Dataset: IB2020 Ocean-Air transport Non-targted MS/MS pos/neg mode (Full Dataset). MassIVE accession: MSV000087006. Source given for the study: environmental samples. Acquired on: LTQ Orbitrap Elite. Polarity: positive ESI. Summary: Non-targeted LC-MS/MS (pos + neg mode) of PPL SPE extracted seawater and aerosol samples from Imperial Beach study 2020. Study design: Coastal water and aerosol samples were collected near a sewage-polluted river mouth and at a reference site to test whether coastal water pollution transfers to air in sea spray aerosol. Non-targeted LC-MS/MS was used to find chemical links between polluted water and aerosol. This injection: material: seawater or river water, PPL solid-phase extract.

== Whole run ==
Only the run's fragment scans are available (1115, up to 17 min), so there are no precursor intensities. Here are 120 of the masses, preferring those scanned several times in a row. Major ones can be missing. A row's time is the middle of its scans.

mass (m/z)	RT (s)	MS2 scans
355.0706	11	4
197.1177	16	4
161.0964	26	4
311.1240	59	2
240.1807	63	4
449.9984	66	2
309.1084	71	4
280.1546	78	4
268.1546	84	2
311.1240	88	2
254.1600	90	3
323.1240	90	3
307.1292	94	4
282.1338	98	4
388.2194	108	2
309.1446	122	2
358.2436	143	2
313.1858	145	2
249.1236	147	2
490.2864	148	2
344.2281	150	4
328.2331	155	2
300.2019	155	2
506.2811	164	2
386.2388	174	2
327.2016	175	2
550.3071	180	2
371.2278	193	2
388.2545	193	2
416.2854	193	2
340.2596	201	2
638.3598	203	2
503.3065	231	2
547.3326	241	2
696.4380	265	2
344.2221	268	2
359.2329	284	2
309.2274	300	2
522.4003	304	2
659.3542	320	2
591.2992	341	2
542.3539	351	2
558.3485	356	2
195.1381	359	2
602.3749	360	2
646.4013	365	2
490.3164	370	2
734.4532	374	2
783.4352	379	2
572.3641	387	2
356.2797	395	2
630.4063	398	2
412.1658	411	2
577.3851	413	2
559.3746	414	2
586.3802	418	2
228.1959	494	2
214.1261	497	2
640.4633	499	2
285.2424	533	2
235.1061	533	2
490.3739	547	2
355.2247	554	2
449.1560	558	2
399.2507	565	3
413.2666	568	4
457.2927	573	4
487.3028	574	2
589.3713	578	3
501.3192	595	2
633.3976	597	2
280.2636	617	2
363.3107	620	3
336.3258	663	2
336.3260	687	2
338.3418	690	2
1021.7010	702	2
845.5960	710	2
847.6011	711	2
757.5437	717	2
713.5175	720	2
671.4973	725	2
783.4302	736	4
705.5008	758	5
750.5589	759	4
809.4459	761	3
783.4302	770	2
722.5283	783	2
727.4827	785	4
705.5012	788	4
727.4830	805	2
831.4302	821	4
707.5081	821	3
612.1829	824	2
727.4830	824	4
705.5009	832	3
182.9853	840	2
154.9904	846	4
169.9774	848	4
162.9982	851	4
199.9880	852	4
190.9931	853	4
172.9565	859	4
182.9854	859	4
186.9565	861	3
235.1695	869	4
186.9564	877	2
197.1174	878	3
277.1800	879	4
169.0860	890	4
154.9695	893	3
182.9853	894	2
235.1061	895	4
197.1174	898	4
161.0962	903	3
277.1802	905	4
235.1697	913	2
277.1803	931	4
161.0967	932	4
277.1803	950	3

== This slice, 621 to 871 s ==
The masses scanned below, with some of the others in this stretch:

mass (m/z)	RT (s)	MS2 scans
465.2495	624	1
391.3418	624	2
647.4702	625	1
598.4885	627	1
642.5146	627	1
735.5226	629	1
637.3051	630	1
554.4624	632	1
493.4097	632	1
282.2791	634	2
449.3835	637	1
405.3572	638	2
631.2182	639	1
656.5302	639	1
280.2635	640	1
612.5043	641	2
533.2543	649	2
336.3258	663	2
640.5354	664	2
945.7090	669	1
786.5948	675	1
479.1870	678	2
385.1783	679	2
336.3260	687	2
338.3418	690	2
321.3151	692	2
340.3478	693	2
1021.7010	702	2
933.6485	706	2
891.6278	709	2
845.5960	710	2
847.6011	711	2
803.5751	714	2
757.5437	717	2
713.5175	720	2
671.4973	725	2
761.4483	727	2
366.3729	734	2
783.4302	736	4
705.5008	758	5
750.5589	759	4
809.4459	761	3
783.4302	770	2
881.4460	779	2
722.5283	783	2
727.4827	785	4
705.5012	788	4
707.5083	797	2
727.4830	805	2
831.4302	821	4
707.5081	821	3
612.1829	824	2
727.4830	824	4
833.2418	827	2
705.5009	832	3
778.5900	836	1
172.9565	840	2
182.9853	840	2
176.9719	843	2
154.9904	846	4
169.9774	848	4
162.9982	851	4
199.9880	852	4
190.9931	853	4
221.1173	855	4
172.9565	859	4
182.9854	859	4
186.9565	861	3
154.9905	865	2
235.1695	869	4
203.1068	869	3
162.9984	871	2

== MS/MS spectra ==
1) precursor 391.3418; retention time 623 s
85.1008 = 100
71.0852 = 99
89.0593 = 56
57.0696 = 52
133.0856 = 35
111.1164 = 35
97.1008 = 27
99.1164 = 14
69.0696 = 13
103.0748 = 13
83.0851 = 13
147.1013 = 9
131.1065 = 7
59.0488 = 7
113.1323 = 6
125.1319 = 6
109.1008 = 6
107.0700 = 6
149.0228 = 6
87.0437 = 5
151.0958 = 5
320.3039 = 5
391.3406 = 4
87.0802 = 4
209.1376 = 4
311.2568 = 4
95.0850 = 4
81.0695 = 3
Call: Ion C22H47O5+, likely [M+H]+ of C22H46O5; structure open. Estimated probability 0.97. Likely class: Organooxygen compounds.
Possible structures for C22H46O5 [M+H]+ (probability):
  16% 2-[2-[2-(2-tetradecoxyethoxy)ethoxy]ethoxy]ethanol, CCCCCCCCCCCCCCOCCOCCOCCOCCO
  3% CCCCCCCCCCCCCOCC(C)OCCOCCOCCO (in silico)
  81% none of these
Annotated peaks:
  57.0696 C4H9+
  59.0488 C3H7O+
  69.0696 C5H9+
  71.0852 C5H11+
  83.0851 C6H11+
  85.1008 C6H13+
  87.0437 C4H7O2+
  97.1008 C7H13+
  99.1164 C7H15+
  103.0748 C5H11O2+
  107.0700 C4H11O3+
  109.1008 C8H13+
  111.1164 C8H15+
  113.1323 C8H17+
  125.1319 C9H17+
  131.1065 C7H15O2+
  147.1013 C7H15O3+
  151.0958 C6H15O4+
  391.3406 C22H47O5+ precursor

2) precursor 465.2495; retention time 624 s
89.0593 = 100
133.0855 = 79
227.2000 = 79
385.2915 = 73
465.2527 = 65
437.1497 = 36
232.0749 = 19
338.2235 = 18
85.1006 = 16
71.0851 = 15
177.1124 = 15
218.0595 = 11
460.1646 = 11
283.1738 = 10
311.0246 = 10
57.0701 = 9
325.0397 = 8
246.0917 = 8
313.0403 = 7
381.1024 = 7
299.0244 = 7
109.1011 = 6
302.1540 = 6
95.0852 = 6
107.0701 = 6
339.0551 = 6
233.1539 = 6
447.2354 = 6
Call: Losses from the precursor: SO3 to 385.2915. Low-mass fragments fit 133.0855 C6H13O3+, 109.1011 C8H13+, 107.0701 C4H11O3+, 95.0852 C7H11+, 89.0593 C4H9O2+, 85.1006 C6H13+, 71.0851 C5H11+, 57.0701 C4H9+.

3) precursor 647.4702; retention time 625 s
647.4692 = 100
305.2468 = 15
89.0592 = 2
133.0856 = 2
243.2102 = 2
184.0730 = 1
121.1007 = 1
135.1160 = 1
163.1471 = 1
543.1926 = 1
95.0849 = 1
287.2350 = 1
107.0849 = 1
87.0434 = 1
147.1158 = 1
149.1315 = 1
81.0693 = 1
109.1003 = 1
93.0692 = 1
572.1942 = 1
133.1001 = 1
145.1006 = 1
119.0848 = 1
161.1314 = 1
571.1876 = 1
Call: Tentatively CCCCCCCCCCCCCCCOCCOCCOCCOCCOCCOCCOCCOCCOCCO or a related isomer (C33H68O10, [M+Na]+). This ion alone may not settle the call. Estimated probability 0.51.
Annotated peaks:
  81.0693 C6H9+
  87.0434 C4H7O2+
  89.0592 C4H9O2+
  93.0692 C7H9+
  95.0849 C7H11+
  107.0849 C8H11+
  109.1003 C8H13+
  121.1007 C9H13+
  133.0856 C6H13O3+
  135.1160 C10H15+
  147.1158 C11H15+
  149.1315 C11H17+
  163.1471 C12H19+
  243.2102 C18H27+
  305.2468 C20H33O2+
  647.4692 C33H68NaO10+ precursor

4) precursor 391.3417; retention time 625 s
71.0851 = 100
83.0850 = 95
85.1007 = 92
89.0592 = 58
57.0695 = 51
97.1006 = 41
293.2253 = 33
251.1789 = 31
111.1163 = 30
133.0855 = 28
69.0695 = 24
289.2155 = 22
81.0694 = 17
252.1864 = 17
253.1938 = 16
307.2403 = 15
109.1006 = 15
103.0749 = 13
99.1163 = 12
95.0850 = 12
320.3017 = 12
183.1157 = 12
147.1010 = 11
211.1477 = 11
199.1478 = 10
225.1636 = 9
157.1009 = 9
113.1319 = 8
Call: Formula candidates: C22H47O5+ 0.74. If right, neutral C22H46O5, [M+H]+. Under C22H47O5+: fragments: 147.1010 C7H15O3+, 113.1319 C8H17+, 111.1163 C8H15+, 109.1006 C8H13+, 103.0749 C5H11O2+, 99.1163 C7H15+, 97.1006 C7H13+, 95.0850 C7H11+, 85.1007 C6H13+, 83.0850 C6H11+, 81.0694 C6H9+, 71.0851 C5H11+, 69.0695 C5H9+, 57.0695 C4H9+.

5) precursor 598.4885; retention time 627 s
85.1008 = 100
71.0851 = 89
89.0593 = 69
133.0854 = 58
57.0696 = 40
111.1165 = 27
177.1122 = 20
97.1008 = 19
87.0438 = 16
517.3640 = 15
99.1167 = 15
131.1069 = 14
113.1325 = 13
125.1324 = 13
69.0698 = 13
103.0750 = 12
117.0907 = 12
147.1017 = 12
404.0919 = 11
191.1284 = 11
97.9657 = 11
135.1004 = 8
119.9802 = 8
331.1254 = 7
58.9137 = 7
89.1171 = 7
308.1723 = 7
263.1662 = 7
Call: Tentatively CCCCCCCCCCCCCCCOCCOCCOCCOCCOCCOCCOCCOCCO or a related isomer (C31H64O9, [M+NH4]+). Estimated probability 0.52. Likely class: Organooxygen compounds.
Possible structures for C31H64O9 [M+NH4]+ (probability):
  5% CCCCCCCCCCCCCCCOCCOCCOCCOCCOCCOCCOCCOCCO
  4% CCCCCCCCCCCCCOCC(C)OCC(C)OCCOCCOCCOCCOCCOCCO
  4% CCCCCCCCCCCCOCC(C)OCC(C)OCC(C)OCCOCCOCCOCCOCCO
  87% none of these
Annotated peaks:
  57.0696 C4H9+
  69.0698 C5H9+
  71.0851 C5H11+
  85.1008 C6H13+
  87.0438 C4H7O2+
  97.1008 C7H13+
  99.1167 C7H15+
  103.0750 C5H11O2+
  111.1165 C8H15+
  113.1325 C8H17+
  117.0907 C6H13O2+
  125.1324 C9H17+
  131.1069 C7H15O2+
  135.1004 C6H15O3+
  147.1017 C7H15O3+

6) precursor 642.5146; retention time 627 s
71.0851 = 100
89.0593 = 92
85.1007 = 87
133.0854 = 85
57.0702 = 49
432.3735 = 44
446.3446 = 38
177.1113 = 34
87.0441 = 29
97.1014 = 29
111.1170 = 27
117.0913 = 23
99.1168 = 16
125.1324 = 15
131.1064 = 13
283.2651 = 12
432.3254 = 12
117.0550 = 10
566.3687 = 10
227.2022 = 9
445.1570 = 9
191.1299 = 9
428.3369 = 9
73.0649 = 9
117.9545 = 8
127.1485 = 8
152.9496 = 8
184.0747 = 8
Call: Appears at about the same time as scan 3, and together they fit one molecule, C33H68O10, as [M+Na]+ there and [M+NH4]+ here. Tentatively CCCCCCCCCCCCCCCOCCOCCOCCOCCOCCOCCOCCOCCOCCO or a related isomer (C33H68O10, [M+NH4]+). Estimated probability 0.52. Likely class: Organooxygen compounds.
Possible structures for C33H68O10 [M+NH4]+ (probability):
  23% CCCCCCCCCCCCCCCOCCOCCOCCOCCOCCOCCOCCOCCOCCO
  9% CCCCCCCCCCCCCOCC(C)OCC(C)OCCOCCOCCOCCOCCOCCOCCO
  7% CCCCCCCCCCCCOCC(C)OCC(C)OCC(C)OCCOCCOCCOCCOCCOCCO
  3% CCCCCCCCCCCCCCOCC(C)OCCOCCOCCOCCOCCOCCOCCOCCO (in silico)
  58% none of these
Annotated peaks:
  57.0702 C4H9+
  71.0851 C5H11+
  73.0649 C4H9O+
  85.1007 C6H13+
  87.0441 C4H7O2+
  89.0593 C4H9O2+
  97.1014 C7H13+
  99.1168 C7H15+
  111.1170 C8H15+
  117.0550 C5H9O3+
  117.0913 C6H13O2+
  125.1324 C9H17+
  127.1485 C9H19+
  131.1064 C7H15O2+
  133.0854 C6H13O3+
  177.1113 C8H17O4+
  184.0747 C12H10NO+

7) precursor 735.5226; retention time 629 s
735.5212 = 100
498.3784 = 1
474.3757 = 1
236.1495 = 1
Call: Ion formula probably C37H76NaO12+. This ion alone may not settle the call.

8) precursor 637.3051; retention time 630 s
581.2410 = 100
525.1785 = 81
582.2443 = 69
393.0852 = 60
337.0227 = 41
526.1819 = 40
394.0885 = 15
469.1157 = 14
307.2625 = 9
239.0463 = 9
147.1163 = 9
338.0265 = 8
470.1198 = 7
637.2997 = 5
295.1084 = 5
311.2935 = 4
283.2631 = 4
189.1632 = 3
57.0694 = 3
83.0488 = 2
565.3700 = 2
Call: Ion formula probably C33H51O8P2+. Estimated probability 0.58.
Possible structures for C33H50O8P2 [M+H]+ (probability):
  47% CC(C)(C)c1ccc(OP2(=O)OCC3(CO2)COP(=O)(Oc2ccc(C(C)(C)C)cc2C(C)(C)C)OC3)c(C(C)(C)C)c1
  53% none of these
Annotated peaks:
  147.1163 C11H15+
  239.0463 C11H12O4P+
  283.2631 C18H35O2+
  295.1084 C15H20O4P+
  307.2625 C20H35O2+
  311.2935 C20H39O2+
  337.0227 C11H15O8P2+
  393.0852 C15H23O8P2+
  469.1157 C21H27O8P2+ (loss of C12H24)
  525.1785 C25H35O8P2+ (loss of C8H16)
  581.2410 C29H43O8P2+ (loss of C4H8)
  637.2997 C33H51O8P2+ precursor

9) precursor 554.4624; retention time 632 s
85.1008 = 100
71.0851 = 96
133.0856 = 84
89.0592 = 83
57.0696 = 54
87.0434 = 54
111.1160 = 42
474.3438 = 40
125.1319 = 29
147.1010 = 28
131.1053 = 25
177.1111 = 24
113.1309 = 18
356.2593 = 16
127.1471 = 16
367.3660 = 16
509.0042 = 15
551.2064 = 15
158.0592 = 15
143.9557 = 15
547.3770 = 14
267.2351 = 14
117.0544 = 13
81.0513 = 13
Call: Ion C29H64NO8+, likely [M+NH4]+ of C29H60O8; structure open. Estimated probability 0.94. Likely class: Organooxygen compounds.
Possible structures for C29H60O8 [M+NH4]+ (probability):
  8% CCCCCCCCCCCCOCC(C)OCC(C)OCC(C)OCCOCCOCCOCCO
  7% CCCCCCCCCCCCCCCOCCOCCOCCOCCOCCOCCOCCO
  6% CCCCCCCCCCCCCOCC(C)OCC(C)OCCOCCOCCOCCOCCO
  4% CCCCCCCCCCCCCCOCC(C)OCCOCCOCCOCCOCCOCCO
  75% none of these
Annotated peaks:
  57.0696 C4H9+
  71.0851 C5H11+
  85.1008 C6H13+
  87.0434 C4H7O2+
  111.1160 C8H15+
  117.0544 C5H9O3+
  125.1319 C9H17+
  127.1471 C9H19+
  147.1010 C7H15O3+

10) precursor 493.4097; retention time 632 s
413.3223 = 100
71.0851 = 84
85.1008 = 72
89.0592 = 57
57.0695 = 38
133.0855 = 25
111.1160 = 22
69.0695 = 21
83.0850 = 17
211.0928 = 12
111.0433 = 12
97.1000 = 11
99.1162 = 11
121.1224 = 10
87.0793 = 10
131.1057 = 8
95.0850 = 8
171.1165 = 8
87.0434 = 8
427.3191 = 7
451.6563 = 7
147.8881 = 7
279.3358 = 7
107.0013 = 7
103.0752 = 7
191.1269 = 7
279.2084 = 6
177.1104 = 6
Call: Ion formula probably C27H57O7+. Estimated probability 0.70.
Annotated peaks:
  57.0695 C4H9+
  69.0695 C5H9+
  71.0851 C5H11+
  83.0850 C6H11+
  85.1008 C6H13+
  87.0434 C4H7O2+
  87.0793 C5H11O+
  95.0850 C7H11+
  97.1000 C7H13+
  99.1162 C7H15+
  103.0752 C5H11O2+
  111.0433 C6H7O2+
  111.1160 C8H15+
  131.1057 C7H15O2+
  171.1165 C13H15+
  191.1269 C9H19O4+

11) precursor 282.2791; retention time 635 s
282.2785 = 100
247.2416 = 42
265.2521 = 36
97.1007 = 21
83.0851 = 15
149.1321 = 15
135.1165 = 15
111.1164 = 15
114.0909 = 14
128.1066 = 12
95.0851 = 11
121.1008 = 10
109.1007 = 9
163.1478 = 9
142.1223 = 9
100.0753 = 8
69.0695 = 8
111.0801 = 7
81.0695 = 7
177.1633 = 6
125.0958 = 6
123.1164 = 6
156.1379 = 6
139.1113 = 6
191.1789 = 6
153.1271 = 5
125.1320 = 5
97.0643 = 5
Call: A weak lead: FA 18:1 amide, C18H35NO, [M+H]+. Estimated probability 0.51.
Annotated peaks:
  69.0695 C5H9+
  81.0695 C6H9+
  83.0851 C6H11+ (loss of C12H25NO)
  95.0851 C7H11+ (loss of C11H25NO)
  97.0643 C6H9O+ (loss of C12H27N)
  97.1007 C7H13+ (loss of C11H23NO)
  100.0753 C5H10NO+ (loss of C13H26)
  109.1007 C8H13+ (loss of C10H23NO)
  111.0801 C7H11O+ (loss of C11H25N)
  111.1164 C8H15+ (loss of C10H21NO)
  114.0909 C6H12NO+ (loss of C12H24)
  121.1008 C9H13+
  123.1164 C9H15+ (loss of C9H21NO)
  125.0958 C8H13O+ (loss of C10H23N)
  125.1320 C9H17+ (loss of C9H19NO)
  128.1066 C7H14NO+ (loss of C11H22)
  135.1165 C10H15+
  139.1113 C9H15O+ (loss of C9H21N)
  142.1223 C8H16NO+ (loss of C10H20)
  149.1321 C11H17+
  153.1271 C10H17O+ (loss of C8H19N)
  156.1379 C9H18NO+ (loss of C9H18)
  247.2416 C18H31+ (loss of H2O + NH3)
  265.2521 C18H33O+ (loss of NH3)
  282.2785 C18H36NO+ precursor

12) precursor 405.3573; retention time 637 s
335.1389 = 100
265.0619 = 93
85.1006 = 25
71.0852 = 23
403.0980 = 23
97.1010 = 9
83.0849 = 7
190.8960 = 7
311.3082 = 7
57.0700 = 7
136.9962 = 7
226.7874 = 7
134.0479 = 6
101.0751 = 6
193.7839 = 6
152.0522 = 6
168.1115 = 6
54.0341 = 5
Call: Ion formula probably C23H49O5+. This scan alone may not settle the call.

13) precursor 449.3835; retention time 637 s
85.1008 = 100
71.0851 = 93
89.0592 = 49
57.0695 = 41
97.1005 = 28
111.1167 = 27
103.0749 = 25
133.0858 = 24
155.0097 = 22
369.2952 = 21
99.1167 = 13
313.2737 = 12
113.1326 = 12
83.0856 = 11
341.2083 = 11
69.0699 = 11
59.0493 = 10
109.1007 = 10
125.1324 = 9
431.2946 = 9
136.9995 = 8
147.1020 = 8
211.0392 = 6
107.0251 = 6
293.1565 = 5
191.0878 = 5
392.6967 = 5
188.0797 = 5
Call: Ion formula probably C25H53O6+. Estimated probability 0.51.
Possible structures for C25H52O6 [M+H]+ (probability):
  10% CCCCCCCCCCCCCOCC(C)OCC(C)OCCOCCOCCO
  6% CCCCCCCCCCCCOCC(C)OCC(C)OCC(C)OCCOCCO
  84% none of these
Annotated peaks:
  57.0695 C4H9+
  59.0493 C3H7O+
  69.0699 C5H9+
  71.0851 C5H11+
  83.0856 C6H11+
  85.1008 C6H13+
  97.1005 C7H13+
  99.1167 C7H15+
  103.0749 C5H11O2+
  109.1007 C8H13+
  111.1167 C8H15+
  113.1326 C8H17+
  125.1324 C9H17+
  147.1020 C7H15O3+

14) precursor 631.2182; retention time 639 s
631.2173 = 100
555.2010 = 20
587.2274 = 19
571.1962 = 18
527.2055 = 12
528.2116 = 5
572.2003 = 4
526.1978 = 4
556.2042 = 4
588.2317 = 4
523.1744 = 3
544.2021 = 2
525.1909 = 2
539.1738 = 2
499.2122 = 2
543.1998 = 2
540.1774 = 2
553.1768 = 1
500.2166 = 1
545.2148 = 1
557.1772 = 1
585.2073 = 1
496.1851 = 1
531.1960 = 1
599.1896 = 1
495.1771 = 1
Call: Ion C36H31N4O7+, likely [M+H]+ of C36H30N4O7; structure open. Estimated probability 0.81.
Possible structures for C36H30N4O7 [M+H]+ (probability):
  22% C=CC1=C(C(=O)OC)c2cc3[nH]c(cc4nc(c5c6[nH]c(cc1n2)c(C)c6C(=O)C5C(=O)OC)C(C=CC(=O)O)=C4C)c(C)c3C=C
  78% none of these
Annotated peaks:
  496.1851 C29H26N3O5+ (loss of C7H5NO2)
  499.2122 C32H27N4O2+ (loss of C4H4O5)
  543.1998 C33H27N4O4+ (loss of C3H4O3)
  555.2010 C34H27N4O4+ (loss of C2H4O3)
  571.1962 C34H27N4O5+ (loss of C2H4O2)
  587.2274 C35H31N4O5+ (loss of CO2)
  631.2173 C36H31N4O7+ precursor

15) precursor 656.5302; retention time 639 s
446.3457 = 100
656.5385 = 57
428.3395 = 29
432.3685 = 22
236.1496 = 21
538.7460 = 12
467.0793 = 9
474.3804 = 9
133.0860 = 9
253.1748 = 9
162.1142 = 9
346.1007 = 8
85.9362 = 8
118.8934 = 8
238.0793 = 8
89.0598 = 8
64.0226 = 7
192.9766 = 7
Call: Ion formula C34H74NO10+; adduct and structure open. This scan alone may not settle the call.

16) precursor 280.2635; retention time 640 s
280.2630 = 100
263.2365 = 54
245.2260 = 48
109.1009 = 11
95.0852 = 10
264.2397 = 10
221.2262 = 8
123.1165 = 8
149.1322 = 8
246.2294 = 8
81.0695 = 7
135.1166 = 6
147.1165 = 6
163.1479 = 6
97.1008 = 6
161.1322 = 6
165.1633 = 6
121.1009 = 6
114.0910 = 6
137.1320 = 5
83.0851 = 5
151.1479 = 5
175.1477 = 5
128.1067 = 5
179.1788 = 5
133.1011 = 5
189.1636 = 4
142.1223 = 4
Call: A weak lead: FA 18:2 amide, C18H33NO, [M+H]+. Estimated probability 0.62.
Annotated peaks:
  81.0695 C6H9+ (loss of C12H25NO)
  83.0851 C6H11+ (loss of C12H23NO)
  95.0852 C7H11+ (loss of C11H23NO)
  97.1008 C7H13+ (loss of C11H21NO)
  109.1009 C8H13+ (loss of C10H21NO)
  114.0910 C6H12NO+ (loss of C12H22)
  121.1009 C9H13+ (loss of C9H21NO)
  123.1165 C9H15+ (loss of C9H19NO)
  128.1067 C7H14NO+ (loss of C11H20)
  133.1011 C10H13+
  135.1166 C10H15+ (loss of C8H19NO)
  137.1320 C10H17+ (loss of C8H17NO)
  142.1223 C8H16NO+ (loss of C10H18)
  147.1165 C11H15+
  149.1322 C11H17+ (loss of C7H17NO)
  151.1479 C11H19+ (loss of C7H15NO)
  163.1479 C12H19+ (loss of C6H15NO)
  165.1633 C12H21+ (loss of C6H13NO)
  179.1788 C13H23+ (loss of C5H11NO)
  221.2262 C16H29+ (loss of C2H5NO)
  245.2260 C18H29+ (loss of H2O + NH3)
  263.2365 C18H31O+ (loss of NH3)
  280.2630 C18H34NO+ precursor

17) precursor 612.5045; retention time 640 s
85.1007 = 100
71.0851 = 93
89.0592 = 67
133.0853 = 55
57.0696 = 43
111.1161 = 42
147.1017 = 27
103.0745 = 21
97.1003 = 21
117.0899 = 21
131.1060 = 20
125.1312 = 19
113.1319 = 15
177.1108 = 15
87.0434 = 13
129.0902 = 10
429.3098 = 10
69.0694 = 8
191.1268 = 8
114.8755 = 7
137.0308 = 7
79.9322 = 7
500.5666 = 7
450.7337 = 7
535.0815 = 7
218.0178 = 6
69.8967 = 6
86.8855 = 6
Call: Ion C32H70NO9+, likely [M+NH4]+ of C32H66O9; structure open. Estimated probability 0.95. Likely class: Organooxygen compounds.
Possible structures for C32H66O9 [M+NH4]+ (probability):
  16% CCCCCCCCCCCCCOCC(C)OCC(C)OCC(C)OCCOCCOCCOCCOCCO
  10% CCCCCCCCCCCCCOCCOCCOCCOCCOCCOCCOCCOCCOC(C)C
  6% CCCCCCCCCCCCCCCCOCCOCCOCCOCCOCCOCCOCCOCCO
  68% none of these
Annotated peaks:
  57.0696 C4H9+
  69.0694 C5H9+
  71.0851 C5H11+
  85.1007 C6H13+
  87.0434 C4H7O2+
  97.1003 C7H13+
  103.0745 C5H11O2+
  111.1161 C8H15+
  113.1319 C8H17+
  117.0899 C6H13O2+
  125.1312 C9H17+
  129.0902 C7H13O2+
  131.1060 C7H15O2+
  147.1017 C7H15O3+
  191.1268 C9H19O4+

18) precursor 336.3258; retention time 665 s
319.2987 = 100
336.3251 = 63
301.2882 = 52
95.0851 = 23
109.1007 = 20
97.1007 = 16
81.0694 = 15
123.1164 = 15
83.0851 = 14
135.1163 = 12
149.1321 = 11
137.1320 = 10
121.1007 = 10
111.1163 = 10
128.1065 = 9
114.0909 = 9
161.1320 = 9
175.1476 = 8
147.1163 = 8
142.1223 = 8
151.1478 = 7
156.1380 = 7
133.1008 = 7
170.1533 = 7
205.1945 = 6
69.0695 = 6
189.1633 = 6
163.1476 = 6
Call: Ion formula C22H42NO+; adduct and structure open. Estimated probability 0.99.
Annotated peaks:
  69.0695 C5H9+
  81.0694 C6H9+
  83.0851 C6H11+
  95.0851 C7H11+
  97.1007 C7H13+
  109.1007 C8H13+
  111.1163 C8H15+
  114.0909 C6H12NO+
  121.1007 C9H13+
  123.1164 C9H15+
  128.1065 C7H14NO+
  133.1008 C10H13+
  135.1163 C10H15+
  137.1320 C10H17+ (loss of C12H25NO)
  142.1223 C8H16NO+ (loss of C14H26)
  147.1163 C11H15+
  149.1321 C11H17+ (loss of C11H25NO)
  151.1478 C11H19+ (loss of C11H23NO)
  156.1380 C9H18NO+ (loss of C13H24)
  161.1320 C12H17+
  163.1476 C12H19+ (loss of C10H23NO)
  170.1533 C10H20NO+ (loss of C12H22)
  175.1476 C13H19+
  205.1945 C15H25+ (loss of C7H17NO)
  301.2882 C22H37+ (loss of H2O + NH3)
  319.2987 C22H39O+ (loss of NH3)
  336.3251 C22H42NO+ precursor

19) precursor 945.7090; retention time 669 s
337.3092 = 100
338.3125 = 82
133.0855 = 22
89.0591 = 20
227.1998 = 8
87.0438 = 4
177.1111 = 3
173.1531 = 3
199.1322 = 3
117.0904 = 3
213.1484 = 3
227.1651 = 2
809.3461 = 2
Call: Low-mass fragments fit 133.0855 C6H13O3+, 89.0591 C4H9O2+.

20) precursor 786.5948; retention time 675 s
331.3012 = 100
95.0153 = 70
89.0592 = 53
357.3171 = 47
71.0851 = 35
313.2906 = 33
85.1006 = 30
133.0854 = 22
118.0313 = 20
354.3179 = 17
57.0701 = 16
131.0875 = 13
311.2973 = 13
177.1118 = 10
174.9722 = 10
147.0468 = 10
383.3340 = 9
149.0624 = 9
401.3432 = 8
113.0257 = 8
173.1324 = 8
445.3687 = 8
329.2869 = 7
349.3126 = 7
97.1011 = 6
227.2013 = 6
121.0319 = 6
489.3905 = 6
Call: Ion formula probably C40H84NO13+. This scan alone may not settle the call.

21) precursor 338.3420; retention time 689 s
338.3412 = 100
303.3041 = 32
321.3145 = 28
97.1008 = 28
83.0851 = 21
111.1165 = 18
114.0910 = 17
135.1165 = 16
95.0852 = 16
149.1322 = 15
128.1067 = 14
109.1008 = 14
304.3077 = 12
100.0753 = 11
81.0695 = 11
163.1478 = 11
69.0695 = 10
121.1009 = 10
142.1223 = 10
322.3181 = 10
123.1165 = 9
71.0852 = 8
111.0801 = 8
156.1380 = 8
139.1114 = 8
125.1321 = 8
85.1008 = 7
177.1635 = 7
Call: C22H43NO, seen as [M+H]+: FA 22:1 amide. Compound class: fatty acid amide.
Annotated peaks:
  81.0695 C6H9+
  83.0851 C6H11+
  85.1008 C6H13+
  95.0852 C7H11+
  97.1008 C7H13+
  100.0753 C5H10NO+
  109.1008 C8H13+
  111.0801 C7H11O+
  111.1165 C8H15+
  114.0910 C6H12NO+
  121.1009 C9H13+
  123.1165 C9H15+
  125.1321 C9H17+
  128.1067 C7H14NO+
  135.1165 C10H15+
  139.1114 C9H15O+ (loss of C13H29N)
  142.1223 C8H16NO+ (loss of C14H28)
  149.1322 C11H17+
  156.1380 C9H18NO+ (loss of C13H26)
  163.1478 C12H19+
  177.1635 C13H21+
  303.3041 C22H39+ (loss of H2O + NH3)
  321.3145 C22H41O+ (loss of NH3)
  338.3412 C22H44NO+ precursor

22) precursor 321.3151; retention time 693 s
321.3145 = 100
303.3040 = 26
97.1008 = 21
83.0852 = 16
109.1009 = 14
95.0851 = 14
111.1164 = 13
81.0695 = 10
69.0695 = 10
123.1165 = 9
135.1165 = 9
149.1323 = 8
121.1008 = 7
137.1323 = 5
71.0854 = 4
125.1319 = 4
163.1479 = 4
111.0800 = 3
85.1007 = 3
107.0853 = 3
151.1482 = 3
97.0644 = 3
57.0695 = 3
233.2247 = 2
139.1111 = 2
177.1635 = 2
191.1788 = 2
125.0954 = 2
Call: Appears at about the same time as scan 21, and the two masses fit one molecule, C22H43NO, as [M+H]+ there and [M+H-NH3]+ here. So this ion is probably C22H41O+.
Annotated peaks:
  57.0695 C4H9+
  69.0695 C5H9+
  71.0854 C5H11+
  81.0695 C6H9+
  83.0852 C6H11+
  85.1007 C6H13+
  95.0851 C7H11+
  97.0644 C6H9O+
  97.1008 C7H13+
  107.0853 C8H11+
  109.1009 C8H13+
  111.0800 C7H11O+
  111.1164 C8H15+
  121.1008 C9H13+
  123.1165 C9H15+ (loss of C13H26O)
  125.0954 C8H13O+ (loss of C14H28)
  125.1319 C9H17+ (loss of C13H24O)
  135.1165 C10H15+ (loss of C12H26O)
  137.1323 C10H17+ (loss of C12H24O)
  139.1111 C9H15O+ (loss of C13H26)
  149.1323 C11H17+ (loss of C11H24O)
  151.1482 C11H19+ (loss of C11H22O)
  163.1479 C12H19+ (loss of C10H22O)
  177.1635 C13H21+ (loss of C9H20O)
  191.1788 C14H23+ (loss of C8H18O)
  303.3040 C22H39+ (loss of H2O)
  321.3145 C22H41O+ precursor

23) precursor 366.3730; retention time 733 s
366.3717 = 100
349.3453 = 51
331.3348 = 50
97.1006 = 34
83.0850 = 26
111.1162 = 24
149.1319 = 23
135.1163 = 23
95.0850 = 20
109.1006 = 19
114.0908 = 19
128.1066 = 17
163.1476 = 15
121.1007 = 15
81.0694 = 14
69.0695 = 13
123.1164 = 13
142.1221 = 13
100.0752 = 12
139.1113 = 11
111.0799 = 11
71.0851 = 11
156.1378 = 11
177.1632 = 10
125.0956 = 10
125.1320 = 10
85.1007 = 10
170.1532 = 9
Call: Ion C24H48NO+, likely [M+H]+ of C24H47NO; structure open. Estimated probability 0.97. Likely class: Fatty Acyls.
Annotated peaks:
  69.0695 C5H9+
  71.0851 C5H11+
  81.0694 C6H9+
  83.0850 C6H11+
  85.1007 C6H13+
  95.0850 C7H11+
  97.1006 C7H13+
  100.0752 C5H10NO+
  109.1006 C8H13+
  111.0799 C7H11O+
  111.1162 C8H15+
  114.0908 C6H12NO+
  121.1007 C9H13+
  123.1164 C9H15+
  125.0956 C8H13O+
  125.1320 C9H17+
  128.1066 C7H14NO+
  135.1163 C10H15+
  139.1113 C9H15O+
  142.1221 C8H16NO+
  149.1319 C11H17+
  156.1378 C9H18NO+
  163.1476 C12H19+
  170.1532 C10H20NO+ (loss of C14H28)
  177.1632 C13H21+
  331.3348 C24H43+ (loss of H2O + NH3)
  349.3453 C24H45O+ (loss of NH3)
  366.3717 C24H48NO+ precursor

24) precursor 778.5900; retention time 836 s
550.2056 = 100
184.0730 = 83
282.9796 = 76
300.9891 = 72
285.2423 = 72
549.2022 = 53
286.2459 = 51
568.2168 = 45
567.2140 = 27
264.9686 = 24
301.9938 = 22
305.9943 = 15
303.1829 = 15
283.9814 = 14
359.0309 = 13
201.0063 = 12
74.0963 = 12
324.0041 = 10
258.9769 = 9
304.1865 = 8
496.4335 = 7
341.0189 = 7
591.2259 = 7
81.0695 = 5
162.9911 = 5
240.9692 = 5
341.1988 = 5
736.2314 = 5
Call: Low-mass fragments fit 81.0695 C6H9+, 74.0963 C4H12N+.

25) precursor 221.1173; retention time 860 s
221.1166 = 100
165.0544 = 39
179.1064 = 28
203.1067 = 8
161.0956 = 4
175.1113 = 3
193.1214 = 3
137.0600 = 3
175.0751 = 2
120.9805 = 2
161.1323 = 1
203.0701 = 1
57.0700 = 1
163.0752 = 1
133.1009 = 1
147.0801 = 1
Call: Ion formula C13H17O3+; adduct and structure open. Estimated probability 1.00.
Annotated peaks:
  137.0600 C8H9O2+ (loss of C5H8O)
  161.0956 C11H13O+ (loss of C2H4O2)
  165.0544 C9H9O3+ (loss of C4H8)
  175.0751 C11H11O2+ (loss of C2H6O)
  175.1113 C12H15O+ (loss of CH2O2)
  179.1064 C11H15O2+ (loss of C2H2O)
  193.1214 C12H17O2+ (loss of CO)
  203.1067 C13H15O2+ (loss of H2O)
  221.1166 C13H17O3+ precursor

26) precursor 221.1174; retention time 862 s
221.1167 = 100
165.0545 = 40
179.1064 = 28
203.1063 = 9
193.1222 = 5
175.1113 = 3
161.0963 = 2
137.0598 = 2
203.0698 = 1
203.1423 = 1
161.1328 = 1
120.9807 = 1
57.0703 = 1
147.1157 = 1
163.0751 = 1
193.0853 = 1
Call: Ion formula C13H17O3+; adduct and structure open. Estimated probability 1.00.
Annotated peaks:
  137.0598 C8H9O2+ (loss of C5H8O)
  161.0963 C11H13O+ (loss of C2H4O2)
  165.0545 C9H9O3+ (loss of C4H8)
  175.1113 C12H15O+ (loss of CH2O2)
  179.1064 C11H15O2+ (loss of C2H2O)
  193.1222 C12H17O2+ (loss of CO)
  203.1063 C13H15O2+ (loss of H2O)
  221.1167 C13H17O3+ precursor

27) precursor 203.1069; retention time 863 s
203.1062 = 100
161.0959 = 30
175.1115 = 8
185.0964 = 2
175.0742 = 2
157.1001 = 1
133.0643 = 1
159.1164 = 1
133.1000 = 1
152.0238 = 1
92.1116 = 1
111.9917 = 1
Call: Ion formula C13H15O2+; adduct and structure open. Estimated probability 1.00.
Annotated peaks:
  157.1001 C12H13+ (loss of CH2O2)
  161.0959 C11H13O+ (loss of C2H2O)
  175.0742 C11H11O2+ (loss of C2H4)
  175.1115 C12H15O+ (loss of CO)
  185.0964 C13H13O+ (loss of H2O)
  203.1062 C13H15O2+ precursor

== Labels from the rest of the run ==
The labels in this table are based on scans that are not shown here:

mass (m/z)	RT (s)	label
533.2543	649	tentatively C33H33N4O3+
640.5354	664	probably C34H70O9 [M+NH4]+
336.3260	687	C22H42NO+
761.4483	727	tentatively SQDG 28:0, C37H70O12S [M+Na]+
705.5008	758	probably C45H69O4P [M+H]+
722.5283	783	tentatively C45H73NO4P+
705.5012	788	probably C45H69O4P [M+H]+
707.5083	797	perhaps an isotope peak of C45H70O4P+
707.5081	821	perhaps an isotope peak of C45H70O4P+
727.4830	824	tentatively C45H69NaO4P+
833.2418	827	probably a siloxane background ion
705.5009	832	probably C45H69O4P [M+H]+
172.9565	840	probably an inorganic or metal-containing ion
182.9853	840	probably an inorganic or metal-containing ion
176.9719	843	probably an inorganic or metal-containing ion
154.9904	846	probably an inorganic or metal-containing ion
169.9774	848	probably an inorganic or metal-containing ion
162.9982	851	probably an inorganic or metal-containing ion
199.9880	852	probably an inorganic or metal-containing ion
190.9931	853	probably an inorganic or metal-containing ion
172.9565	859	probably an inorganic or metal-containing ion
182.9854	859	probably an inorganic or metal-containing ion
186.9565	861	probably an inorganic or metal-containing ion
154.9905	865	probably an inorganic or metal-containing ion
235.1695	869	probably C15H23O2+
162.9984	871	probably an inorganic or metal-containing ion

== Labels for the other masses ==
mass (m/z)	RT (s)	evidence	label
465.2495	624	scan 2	unknown
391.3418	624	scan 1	probably C22H46O5 [M+H]+
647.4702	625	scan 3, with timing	probably [M+Na]+ of the molecule that gives 642.5146 (tentatively CCCCCCCCCCCCCCCOCCOCCOCCOCCOCCOCCOCCOCCOCCO or an isomer), usually a lab contaminant
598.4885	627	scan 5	tentatively CCCCCCCCCCCCCCCOCCOCCOCCOCCOCCOCCOCCOCCO or an isomer, C31H64O9 [M+NH4]+, usually a lab contaminant
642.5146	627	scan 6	tentatively CCCCCCCCCCCCCCCOCCOCCOCCOCCOCCOCCOCCOCCOCCO or an isomer, C33H68O10 [M+NH4]+, usually a lab contaminant
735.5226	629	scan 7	tentatively C37H76NaO12+
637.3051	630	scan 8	tentatively C33H51O8P2+
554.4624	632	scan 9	probably C29H60O8 [M+NH4]+
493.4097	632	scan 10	tentatively C27H57O7+
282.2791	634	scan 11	tentatively FA 18:1 amide, C18H35NO [M+H]+, usually a lab contaminant
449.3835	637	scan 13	tentatively C25H53O6+
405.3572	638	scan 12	tentatively C23H49O5+
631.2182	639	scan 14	probably C36H30N4O7 [M+H]+
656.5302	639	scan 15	probably C34H74NO10+
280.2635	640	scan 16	tentatively FA 18:2 amide, C18H33NO [M+H]+
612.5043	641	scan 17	probably C32H66O9 [M+NH4]+
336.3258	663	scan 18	C22H42NO+
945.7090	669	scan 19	unknown
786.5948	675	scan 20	tentatively C40H84NO13+
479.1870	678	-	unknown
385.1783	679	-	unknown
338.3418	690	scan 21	putatively FA 22:1 amide, C22H43NO [M+H]+, usually a lab contaminant
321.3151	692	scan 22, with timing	probably [M+H-NH3]+ of the molecule that gives 338.3418 (putatively FA 22:1 amide), usually a lab contaminant
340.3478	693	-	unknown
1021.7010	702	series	likely an ethoxylated polymer, in a series 44.026 Da apart in neutral mass
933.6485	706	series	likely an ethoxylated polymer, in a series 44.026 Da apart in neutral mass
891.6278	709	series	likely an ethoxylated polymer, in a series 44.026 Da apart in neutral mass
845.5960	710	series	likely an ethoxylated polymer, in a series 44.026 Da apart in neutral mass
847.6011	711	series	likely an ethoxylated polymer, in a series 44.026 Da apart in neutral mass
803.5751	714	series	likely an ethoxylated polymer, in a series 44.026 Da apart in neutral mass
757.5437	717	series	likely an ethoxylated polymer, in a series 44.026 Da apart in neutral mass
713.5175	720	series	likely an ethoxylated polymer, in a series 44.026 Da apart in neutral mass
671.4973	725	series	likely an ethoxylated polymer, in a series 44.026 Da apart in neutral mass
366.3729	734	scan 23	probably C24H47NO [M+H]+
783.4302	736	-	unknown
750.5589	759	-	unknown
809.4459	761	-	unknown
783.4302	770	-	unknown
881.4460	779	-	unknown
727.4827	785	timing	probably [M+Na]+ of the molecule that gives 705.5012 (C45H69O4P)
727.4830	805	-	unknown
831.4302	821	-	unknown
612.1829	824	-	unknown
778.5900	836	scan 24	unknown
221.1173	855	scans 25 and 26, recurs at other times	C13H17O3+ (perhaps background, or a peak's tail)
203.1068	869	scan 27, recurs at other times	C13H15O2+ (perhaps background, or a peak's tail)

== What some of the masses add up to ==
- At 627 s, 2 masses probably come from one molecule, tentatively CCCCCCCCCCCCCCCOCCOCCOCCOCCOCCOCCOCCOCCOCCO or an isomer (C33H68O10), usually a lab contaminant: 642.5146 [M+NH4]+ and 647.4702 [M+Na]+.
- At 690 s, 2 masses probably come from one molecule, putatively FA 22:1 amide (C22H43NO), usually a lab contaminant: 338.3418 [M+H]+ and 321.3151 [M+H-NH3]+.
- At 788 s, 2 masses probably come from one molecule, C45H69O4P: 705.5012 [M+H]+ and 727.4827 [M+Na]+.